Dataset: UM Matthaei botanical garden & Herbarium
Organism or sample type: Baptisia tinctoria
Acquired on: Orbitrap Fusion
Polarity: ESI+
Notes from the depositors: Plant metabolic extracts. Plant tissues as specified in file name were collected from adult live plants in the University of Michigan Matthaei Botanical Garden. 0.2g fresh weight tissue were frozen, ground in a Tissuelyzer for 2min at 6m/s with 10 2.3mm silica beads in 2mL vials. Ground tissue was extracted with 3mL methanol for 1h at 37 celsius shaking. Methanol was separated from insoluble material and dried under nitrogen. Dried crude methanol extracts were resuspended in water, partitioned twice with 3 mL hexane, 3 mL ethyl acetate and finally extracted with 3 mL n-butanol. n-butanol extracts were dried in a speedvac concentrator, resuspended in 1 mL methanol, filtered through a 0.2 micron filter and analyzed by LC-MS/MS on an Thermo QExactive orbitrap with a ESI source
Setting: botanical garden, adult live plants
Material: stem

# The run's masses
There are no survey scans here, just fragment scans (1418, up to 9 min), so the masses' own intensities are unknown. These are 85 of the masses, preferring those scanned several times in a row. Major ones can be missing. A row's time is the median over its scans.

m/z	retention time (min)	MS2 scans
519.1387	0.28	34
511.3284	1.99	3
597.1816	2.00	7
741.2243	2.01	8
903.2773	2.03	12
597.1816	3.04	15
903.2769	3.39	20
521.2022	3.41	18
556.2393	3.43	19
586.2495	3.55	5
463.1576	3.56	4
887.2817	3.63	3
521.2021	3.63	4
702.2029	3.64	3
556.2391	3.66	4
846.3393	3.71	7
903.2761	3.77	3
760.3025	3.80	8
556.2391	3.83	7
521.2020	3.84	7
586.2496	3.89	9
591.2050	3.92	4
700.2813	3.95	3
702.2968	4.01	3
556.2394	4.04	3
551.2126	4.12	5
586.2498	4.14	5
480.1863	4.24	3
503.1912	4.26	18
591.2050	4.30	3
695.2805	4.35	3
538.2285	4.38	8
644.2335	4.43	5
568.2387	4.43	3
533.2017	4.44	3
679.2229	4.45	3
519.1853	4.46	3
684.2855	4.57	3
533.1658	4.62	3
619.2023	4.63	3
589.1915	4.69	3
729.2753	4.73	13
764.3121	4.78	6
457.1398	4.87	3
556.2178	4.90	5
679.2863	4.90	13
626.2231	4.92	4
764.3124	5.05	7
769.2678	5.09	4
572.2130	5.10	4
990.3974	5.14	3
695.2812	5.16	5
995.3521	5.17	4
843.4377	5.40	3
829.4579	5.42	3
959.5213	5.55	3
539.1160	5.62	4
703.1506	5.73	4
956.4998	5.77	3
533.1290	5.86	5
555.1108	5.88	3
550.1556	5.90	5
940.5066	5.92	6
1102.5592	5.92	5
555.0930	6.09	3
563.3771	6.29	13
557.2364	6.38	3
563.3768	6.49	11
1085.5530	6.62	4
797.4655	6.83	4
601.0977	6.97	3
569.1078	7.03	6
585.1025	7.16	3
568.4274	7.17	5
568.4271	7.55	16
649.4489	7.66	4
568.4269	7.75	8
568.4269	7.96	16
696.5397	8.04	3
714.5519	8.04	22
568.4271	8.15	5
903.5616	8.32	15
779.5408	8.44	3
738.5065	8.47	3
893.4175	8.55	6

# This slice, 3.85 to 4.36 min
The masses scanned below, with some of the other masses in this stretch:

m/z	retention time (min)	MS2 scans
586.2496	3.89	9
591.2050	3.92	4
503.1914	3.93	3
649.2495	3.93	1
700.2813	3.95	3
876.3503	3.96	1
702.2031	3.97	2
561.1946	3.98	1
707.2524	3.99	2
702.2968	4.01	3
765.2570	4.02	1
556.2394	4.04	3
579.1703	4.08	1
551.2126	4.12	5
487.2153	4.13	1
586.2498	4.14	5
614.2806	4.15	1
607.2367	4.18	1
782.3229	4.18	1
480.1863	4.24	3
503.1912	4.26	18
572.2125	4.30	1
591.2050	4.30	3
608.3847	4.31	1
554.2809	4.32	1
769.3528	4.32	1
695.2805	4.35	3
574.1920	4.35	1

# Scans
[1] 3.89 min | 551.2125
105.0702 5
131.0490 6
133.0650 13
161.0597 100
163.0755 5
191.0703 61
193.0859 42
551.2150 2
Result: Composition C27H35O12+; not identified further.
Peaks: 551.2150: C27H35O12+ precursor; 193.0859: C11H13O3+; 191.0703: C11H11O3+; 163.0755: C10H11O2+; 161.0597: C10H9O2+; 133.0650: C9H9O+; 131.0490: C9H7O+; 105.0702: C8H9+

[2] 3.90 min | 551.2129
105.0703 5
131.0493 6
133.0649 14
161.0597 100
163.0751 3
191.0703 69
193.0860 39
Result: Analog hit: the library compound | COc1ccc(C(OC2OC(CO)C(O)C(O)C2O)C(CO)Oc2ccc(C=CCO)cc2OC)cc1O | [M+H-H2O]+ | delta +30.0106 | +CH2O. (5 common, 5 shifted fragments) That gives C27H35O12+. The formula is firmer than the structure.
Peaks: 193.0860: C11H13O3+; 191.0703: C11H11O3+; 163.0751: C10H11O2+; 161.0597: C10H9O2+; 133.0649: C9H9O+; 131.0493: C9H7O+; 105.0703: C8H9+

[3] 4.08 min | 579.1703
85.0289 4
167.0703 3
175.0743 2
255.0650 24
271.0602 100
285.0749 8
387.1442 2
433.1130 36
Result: Tentatively Isorhoifolin, CC1OC(OCC2OC(Oc3cc(O)c4c(=O)cc(-c5ccc(O)cc5)oc4c3)C(O)C(O)C2O)C(O)C(O)C1O or a related isomer (C27H30O14, [M+H]+).
Peaks: 433.1130: C21H21O10+ (loss of C6H10O4); 285.0749: C16H13O5+; 271.0602: C15H11O5+; 255.0650: C15H11O4+; 85.0289: C4H5O2+

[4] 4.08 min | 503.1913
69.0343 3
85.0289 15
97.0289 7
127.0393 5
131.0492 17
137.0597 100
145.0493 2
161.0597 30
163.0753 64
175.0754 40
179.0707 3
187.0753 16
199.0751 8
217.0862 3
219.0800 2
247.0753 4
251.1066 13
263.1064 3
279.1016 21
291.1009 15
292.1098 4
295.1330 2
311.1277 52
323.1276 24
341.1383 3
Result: Composition C26H31O10+; not identified further.
Peaks: 323.1276: C20H19O4+ (loss of C6H12O6); 311.1277: C19H19O4+ (loss of C7H12O6); 291.1009: C19H15O3+; 279.1016: C18H15O3+; 251.1066: C17H15O2+; 199.0751: C13H11O2+; 187.0753: C12H11O2+; 175.0754: C11H11O2+; 163.0753: C10H11O2+; 161.0597: C10H9O2+; 137.0597: C8H9O2+; 131.0492: C9H7O+; 127.0393: C6H7O3+; 97.0289: C5H5O2+; 85.0289: C4H5O2+

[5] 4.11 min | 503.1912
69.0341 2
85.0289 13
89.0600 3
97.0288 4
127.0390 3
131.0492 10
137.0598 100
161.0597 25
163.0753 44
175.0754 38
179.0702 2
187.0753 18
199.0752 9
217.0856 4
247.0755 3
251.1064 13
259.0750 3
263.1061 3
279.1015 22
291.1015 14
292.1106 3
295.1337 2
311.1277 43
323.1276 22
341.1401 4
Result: Composition C26H31O10+; not identified further.
Peaks: 323.1276: C20H19O4+ (loss of C6H12O6); 311.1277: C19H19O4+ (loss of C7H12O6); 291.1015: C19H15O3+; 279.1015: C18H15O3+; 251.1064: C17H15O2+; 199.0752: C13H11O2+; 187.0753: C12H11O2+; 175.0754: C11H11O2+; 163.0753: C10H11O2+; 161.0597: C10H9O2+; 137.0598: C8H9O2+; 131.0492: C9H7O+; 97.0288: C5H5O2+; 85.0289: C4H5O2+

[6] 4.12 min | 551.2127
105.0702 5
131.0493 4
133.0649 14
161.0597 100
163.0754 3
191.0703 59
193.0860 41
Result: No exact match. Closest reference: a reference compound, COc1ccc(C(OC2OC(CO)C(O)C(O)C2O)C(CO)Oc2ccc(C=CCO)cc2OC)cc1O ([M+H-H2O]+ 521.2017), shifted by +30.0106 (+CH2O). (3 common, 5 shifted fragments) Ion formula C27H35O12+. The scaffold is a hypothesis.
Peaks: 193.0860: C11H13O3+; 191.0703: C11H11O3+; 163.0754: C10H11O2+; 161.0597: C10H9O2+; 133.0649: C9H9O+; 131.0493: C9H7O+; 105.0702: C8H9+

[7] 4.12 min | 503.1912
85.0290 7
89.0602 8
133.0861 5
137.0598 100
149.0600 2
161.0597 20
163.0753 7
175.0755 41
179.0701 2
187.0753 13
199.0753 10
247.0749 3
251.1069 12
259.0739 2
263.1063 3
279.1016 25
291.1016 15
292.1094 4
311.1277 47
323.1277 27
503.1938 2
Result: Composition C26H31O10+; not identified further.
Peaks: 503.1938: C26H31O10+ precursor; 323.1277: C20H19O4+ (loss of C6H12O6); 311.1277: C19H19O4+ (loss of C7H12O6); 291.1016: C19H15O3+; 279.1016: C18H15O3+; 251.1069: C17H15O2+; 199.0753: C13H11O2+; 187.0753: C12H11O2+; 175.0755: C11H11O2+; 163.0753: C10H11O2+; 161.0597: C10H9O2+; 137.0598: C8H9O2+; 133.0861: C6H13O3+; 89.0602: C4H9O2+; 85.0290: C4H5O2+

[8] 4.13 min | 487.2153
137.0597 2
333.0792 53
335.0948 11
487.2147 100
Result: Likely formula C21H36O11 ([M+Na]+, ion C21H36NaO11+). Likely class: Fatty Acyls.
Peaks: 487.2147: C21H36NaO11+ precursor; 335.0948: C11H20NaO10+ (loss of C10H16O); 333.0792: C11H18NaO10+ (loss of C10H18O)
Chance of each structure for C21H36O11 [M+Na]+: C=CC(C)(CCC=C(C)CO)OC1OC(COC2OCC(O)C(O)C2O)C(O)C(O)C1O, p=10%; C=CC(C)(CCC=C(C)CO)OC1OC(COC2OCC(O)(CO)C2O)C(O)C(O)C1O, p=5%; something else, p=85%

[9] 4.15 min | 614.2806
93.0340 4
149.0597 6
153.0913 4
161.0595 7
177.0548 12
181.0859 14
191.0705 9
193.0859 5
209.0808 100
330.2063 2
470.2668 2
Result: Likely formula C29H40O13 ([M+NH4]+, ion C29H44NO13+).
Peaks: 209.0808: C11H13O4+; 193.0859: C11H13O3+; 191.0705: C11H11O3+; 181.0859: C10H13O3+; 177.0548: C10H9O3+; 161.0595: C10H9O2+; 149.0597: C9H9O2+; 93.0340: C6H5O+

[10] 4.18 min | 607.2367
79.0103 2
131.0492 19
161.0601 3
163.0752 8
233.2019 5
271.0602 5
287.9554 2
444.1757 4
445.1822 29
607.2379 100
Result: Likely formula C28H40O13 ([M+Na]+, ion C28H40NaO13+). Likely class: Lignan glycosides. Another ion of the same compound would help confirm this.
Peaks: 607.2379: C28H40NaO13+ precursor; 445.1822: C22H30NaO8+ (loss of C6H10O5); 444.1757: C22H29NaO8+•; 271.0602: C15H11O5+; 163.0752: C10H11O2+; 161.0601: C10H9O2+; 131.0492: C9H7O+

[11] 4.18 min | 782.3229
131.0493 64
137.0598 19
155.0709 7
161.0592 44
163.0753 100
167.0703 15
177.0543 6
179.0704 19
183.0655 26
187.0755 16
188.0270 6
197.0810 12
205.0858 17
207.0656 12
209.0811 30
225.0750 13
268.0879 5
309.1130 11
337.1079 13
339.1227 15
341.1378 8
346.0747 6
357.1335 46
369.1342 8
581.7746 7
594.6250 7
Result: Likely formula C37H48O17 ([M+NH4]+, ion C37H52NO17+).
Peaks: 369.1342: C21H21O6+; 357.1335: C20H21O6+; 341.1378: C20H21O5+; 339.1227: C20H19O5+; 337.1079: C20H17O5+; 309.1130: C19H17O4+; 225.0750: C11H13O5+; 209.0811: C11H13O4+; 207.0656: C11H11O4+; 205.0858: C12H13O3+; 197.0810: C10H13O4+; 187.0755: C12H11O2+; 183.0655: C9H11O4+; 179.0704: C10H11O3+; 177.0543: C10H9O3+; 167.0703: C9H11O3+; 163.0753: C10H11O2+; 161.0592: C10H9O2+; 155.0709: C8H11O3+; 137.0598: C8H9O2+; 131.0493: C9H7O+

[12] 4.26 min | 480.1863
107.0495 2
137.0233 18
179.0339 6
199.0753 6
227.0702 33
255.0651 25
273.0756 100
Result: Likely formula C23H26O10 ([M+NH4]+, ion C23H30NO10+).
Peaks: 273.0756: C15H13O5+; 255.0651: C15H11O4+; 227.0702: C14H11O3+; 199.0753: C13H11O2+; 179.0339: C9H7O4+; 137.0233: C7H5O3+

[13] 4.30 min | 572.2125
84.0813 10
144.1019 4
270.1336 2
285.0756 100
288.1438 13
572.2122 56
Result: Composition C29H34NO11+; not identified further.
Peaks: 572.2122: C29H34NO11+ precursor; 288.1438: C13H22NO6+; 285.0756: C16H13O5+; 144.1019: C7H14NO2+; 84.0813: C5H10N+

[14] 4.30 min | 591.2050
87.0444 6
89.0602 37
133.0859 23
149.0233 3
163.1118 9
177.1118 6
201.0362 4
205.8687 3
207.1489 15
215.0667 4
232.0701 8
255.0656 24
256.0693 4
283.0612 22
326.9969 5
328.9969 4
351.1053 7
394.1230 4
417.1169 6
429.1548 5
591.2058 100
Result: Ion formula probably C27H36NaO13+.
Peaks: 591.2058: C27H36NaO13+ precursor; 429.1548: C23H25O8+; 394.1230: C17H23NaO9+•; 351.1053: C15H20NaO8+; 326.9969: C10H8NaO11+; 283.0612: C16H11O5+; 255.0656: C15H11O4+; 232.0701: C11H13NaO4+•; 201.0362: C6H10NaO6+; 177.1118: C8H17O4+; 163.1118: C11H15O+; 149.0233: C8H5O3+; 133.0859: C6H13O3+; 89.0602: C4H9O2+; 87.0444: C4H7O2+

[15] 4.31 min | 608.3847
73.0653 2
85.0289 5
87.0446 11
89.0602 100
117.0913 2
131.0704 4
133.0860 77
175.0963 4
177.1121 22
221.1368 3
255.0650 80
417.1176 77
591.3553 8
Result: Likely HO-PEG13-OH, OCCOCCOCCOCCOCCOCCOCCOCCOCCOCCOCCOCCOCCO (C26H54O14, [M+NH4]+).
Peaks: 255.0650: C15H11O4+; 177.1121: C8H17O4+ from *CCOCCOCCOCCO; 133.0860: C6H13O3+ from *CCOCCOCCO; 131.0704: C6H11O3+; 89.0602: C4H9O2+ from *CCOCCO; 87.0446: C4H7O2+; 85.0289: C4H5O2+
Chance of each structure for C26H54O14 [M+NH4]+: HO-PEG13-OH, OCCOCCOCCOCCOCCOCCOCCOCCOCCOCCOCCOCCOCCO, p=90%; something else, p=10%

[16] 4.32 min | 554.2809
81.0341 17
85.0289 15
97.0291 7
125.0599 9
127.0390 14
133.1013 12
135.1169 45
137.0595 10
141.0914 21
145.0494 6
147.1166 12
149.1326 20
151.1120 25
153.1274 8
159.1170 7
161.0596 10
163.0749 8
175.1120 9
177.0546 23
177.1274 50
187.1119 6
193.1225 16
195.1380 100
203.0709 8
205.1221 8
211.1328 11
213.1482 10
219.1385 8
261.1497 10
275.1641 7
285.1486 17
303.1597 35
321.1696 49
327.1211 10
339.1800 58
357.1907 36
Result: Likely formula C24H40O13 ([M+NH4]+, ion C24H44NO13+).
Peaks: 357.1907: C18H29O7+ (loss of C6H15NO6); 303.1597: C18H23O4+; 285.1486: C18H21O3+; 275.1641: C17H23O3+; 219.1385: C14H19O2+; 213.1482: C12H21O3+; 211.1328: C12H19O3+; 205.1221: C13H17O2+; 203.0709: C12H11O3+; 195.1380: C12H19O2+; 193.1225: C12H17O2+; 187.1119: C13H15O+; 177.1274: C12H17O+; 177.0546: C10H9O3+; 175.1120: C12H15O+; 163.0749: C10H11O2+; 161.0596: C10H9O2+; 159.1170: C12H15+; 153.1274: C10H17O+; 151.1120: C10H15O+; 149.1326: C11H17+; 147.1166: C11H15+; 145.0494: C6H9O4+; 141.0914: C8H13O2+; 137.0595: C8H9O2+; 135.1169: C10H15+; 133.1013: C10H13+; 127.0390: C6H7O3+; 125.0599: C7H9O2+; 97.0291: C5H5O2+; 85.0289: C4H5O2+; 81.0341: C5H5O+

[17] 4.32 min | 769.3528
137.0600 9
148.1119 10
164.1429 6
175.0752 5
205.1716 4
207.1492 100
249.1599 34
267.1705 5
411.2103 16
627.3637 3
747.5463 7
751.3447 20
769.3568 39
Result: By mass alone: 164.1429 C11H18N+, 148.1119 C10H14N+, 137.0600 C8H9O2+.

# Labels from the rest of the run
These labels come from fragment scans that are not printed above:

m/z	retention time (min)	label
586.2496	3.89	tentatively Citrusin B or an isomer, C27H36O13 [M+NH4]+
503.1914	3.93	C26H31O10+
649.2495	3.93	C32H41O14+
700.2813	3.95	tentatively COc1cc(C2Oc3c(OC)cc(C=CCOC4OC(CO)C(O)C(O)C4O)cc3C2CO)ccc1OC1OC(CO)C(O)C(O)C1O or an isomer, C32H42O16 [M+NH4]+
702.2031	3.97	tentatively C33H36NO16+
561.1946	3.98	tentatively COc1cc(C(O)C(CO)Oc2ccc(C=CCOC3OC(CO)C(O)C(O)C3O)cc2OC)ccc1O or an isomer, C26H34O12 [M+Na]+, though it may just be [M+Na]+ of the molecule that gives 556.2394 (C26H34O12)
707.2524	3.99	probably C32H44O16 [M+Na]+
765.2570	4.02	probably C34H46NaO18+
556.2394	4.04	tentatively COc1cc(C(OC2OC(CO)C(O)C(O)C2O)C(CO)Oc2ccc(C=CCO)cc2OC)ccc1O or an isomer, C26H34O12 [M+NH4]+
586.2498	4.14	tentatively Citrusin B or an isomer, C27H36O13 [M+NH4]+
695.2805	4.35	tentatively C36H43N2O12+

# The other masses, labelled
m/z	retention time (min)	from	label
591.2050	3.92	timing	probably [M+Na]+ of the molecule that gives 586.2496 (tentatively Citrusin B or an isomer)
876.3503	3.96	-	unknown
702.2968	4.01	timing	probably [M+NH4]+ of the molecule that gives 707.2524 (C32H44O16)
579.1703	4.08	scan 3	tentatively Isorhoifolin or an isomer, C27H30O14 [M+H]+
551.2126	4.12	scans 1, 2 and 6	C27H35O12+
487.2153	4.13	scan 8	probably C21H36O11 [M+Na]+
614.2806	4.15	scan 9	probably C29H40O13 [M+NH4]+
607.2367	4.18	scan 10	probably C28H40O13 [M+Na]+
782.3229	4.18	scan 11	probably C37H48O17 [M+NH4]+
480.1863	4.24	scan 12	probably C23H26O10 [M+NH4]+
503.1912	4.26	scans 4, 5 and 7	C26H31O10+
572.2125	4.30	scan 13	C29H34NO11+
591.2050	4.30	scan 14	tentatively C27H36NaO13+
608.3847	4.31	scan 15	likely HO-PEG13-OH, C26H54O14 [M+NH4]+, usually a lab contaminant
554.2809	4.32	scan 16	probably C24H40O13 [M+NH4]+
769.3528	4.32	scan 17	unknown
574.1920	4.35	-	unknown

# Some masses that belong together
- At 3.89 min, 2 masses probably come from one molecule, tentatively Citrusin B or an isomer (C27H36O13): 586.2496 [M+NH4]+ and 591.2050 [M+Na]+.
- At 3.99 min, 2 masses probably come from one molecule, C32H44O16: 707.2524 [M+Na]+ and 702.2968 [M+NH4]+.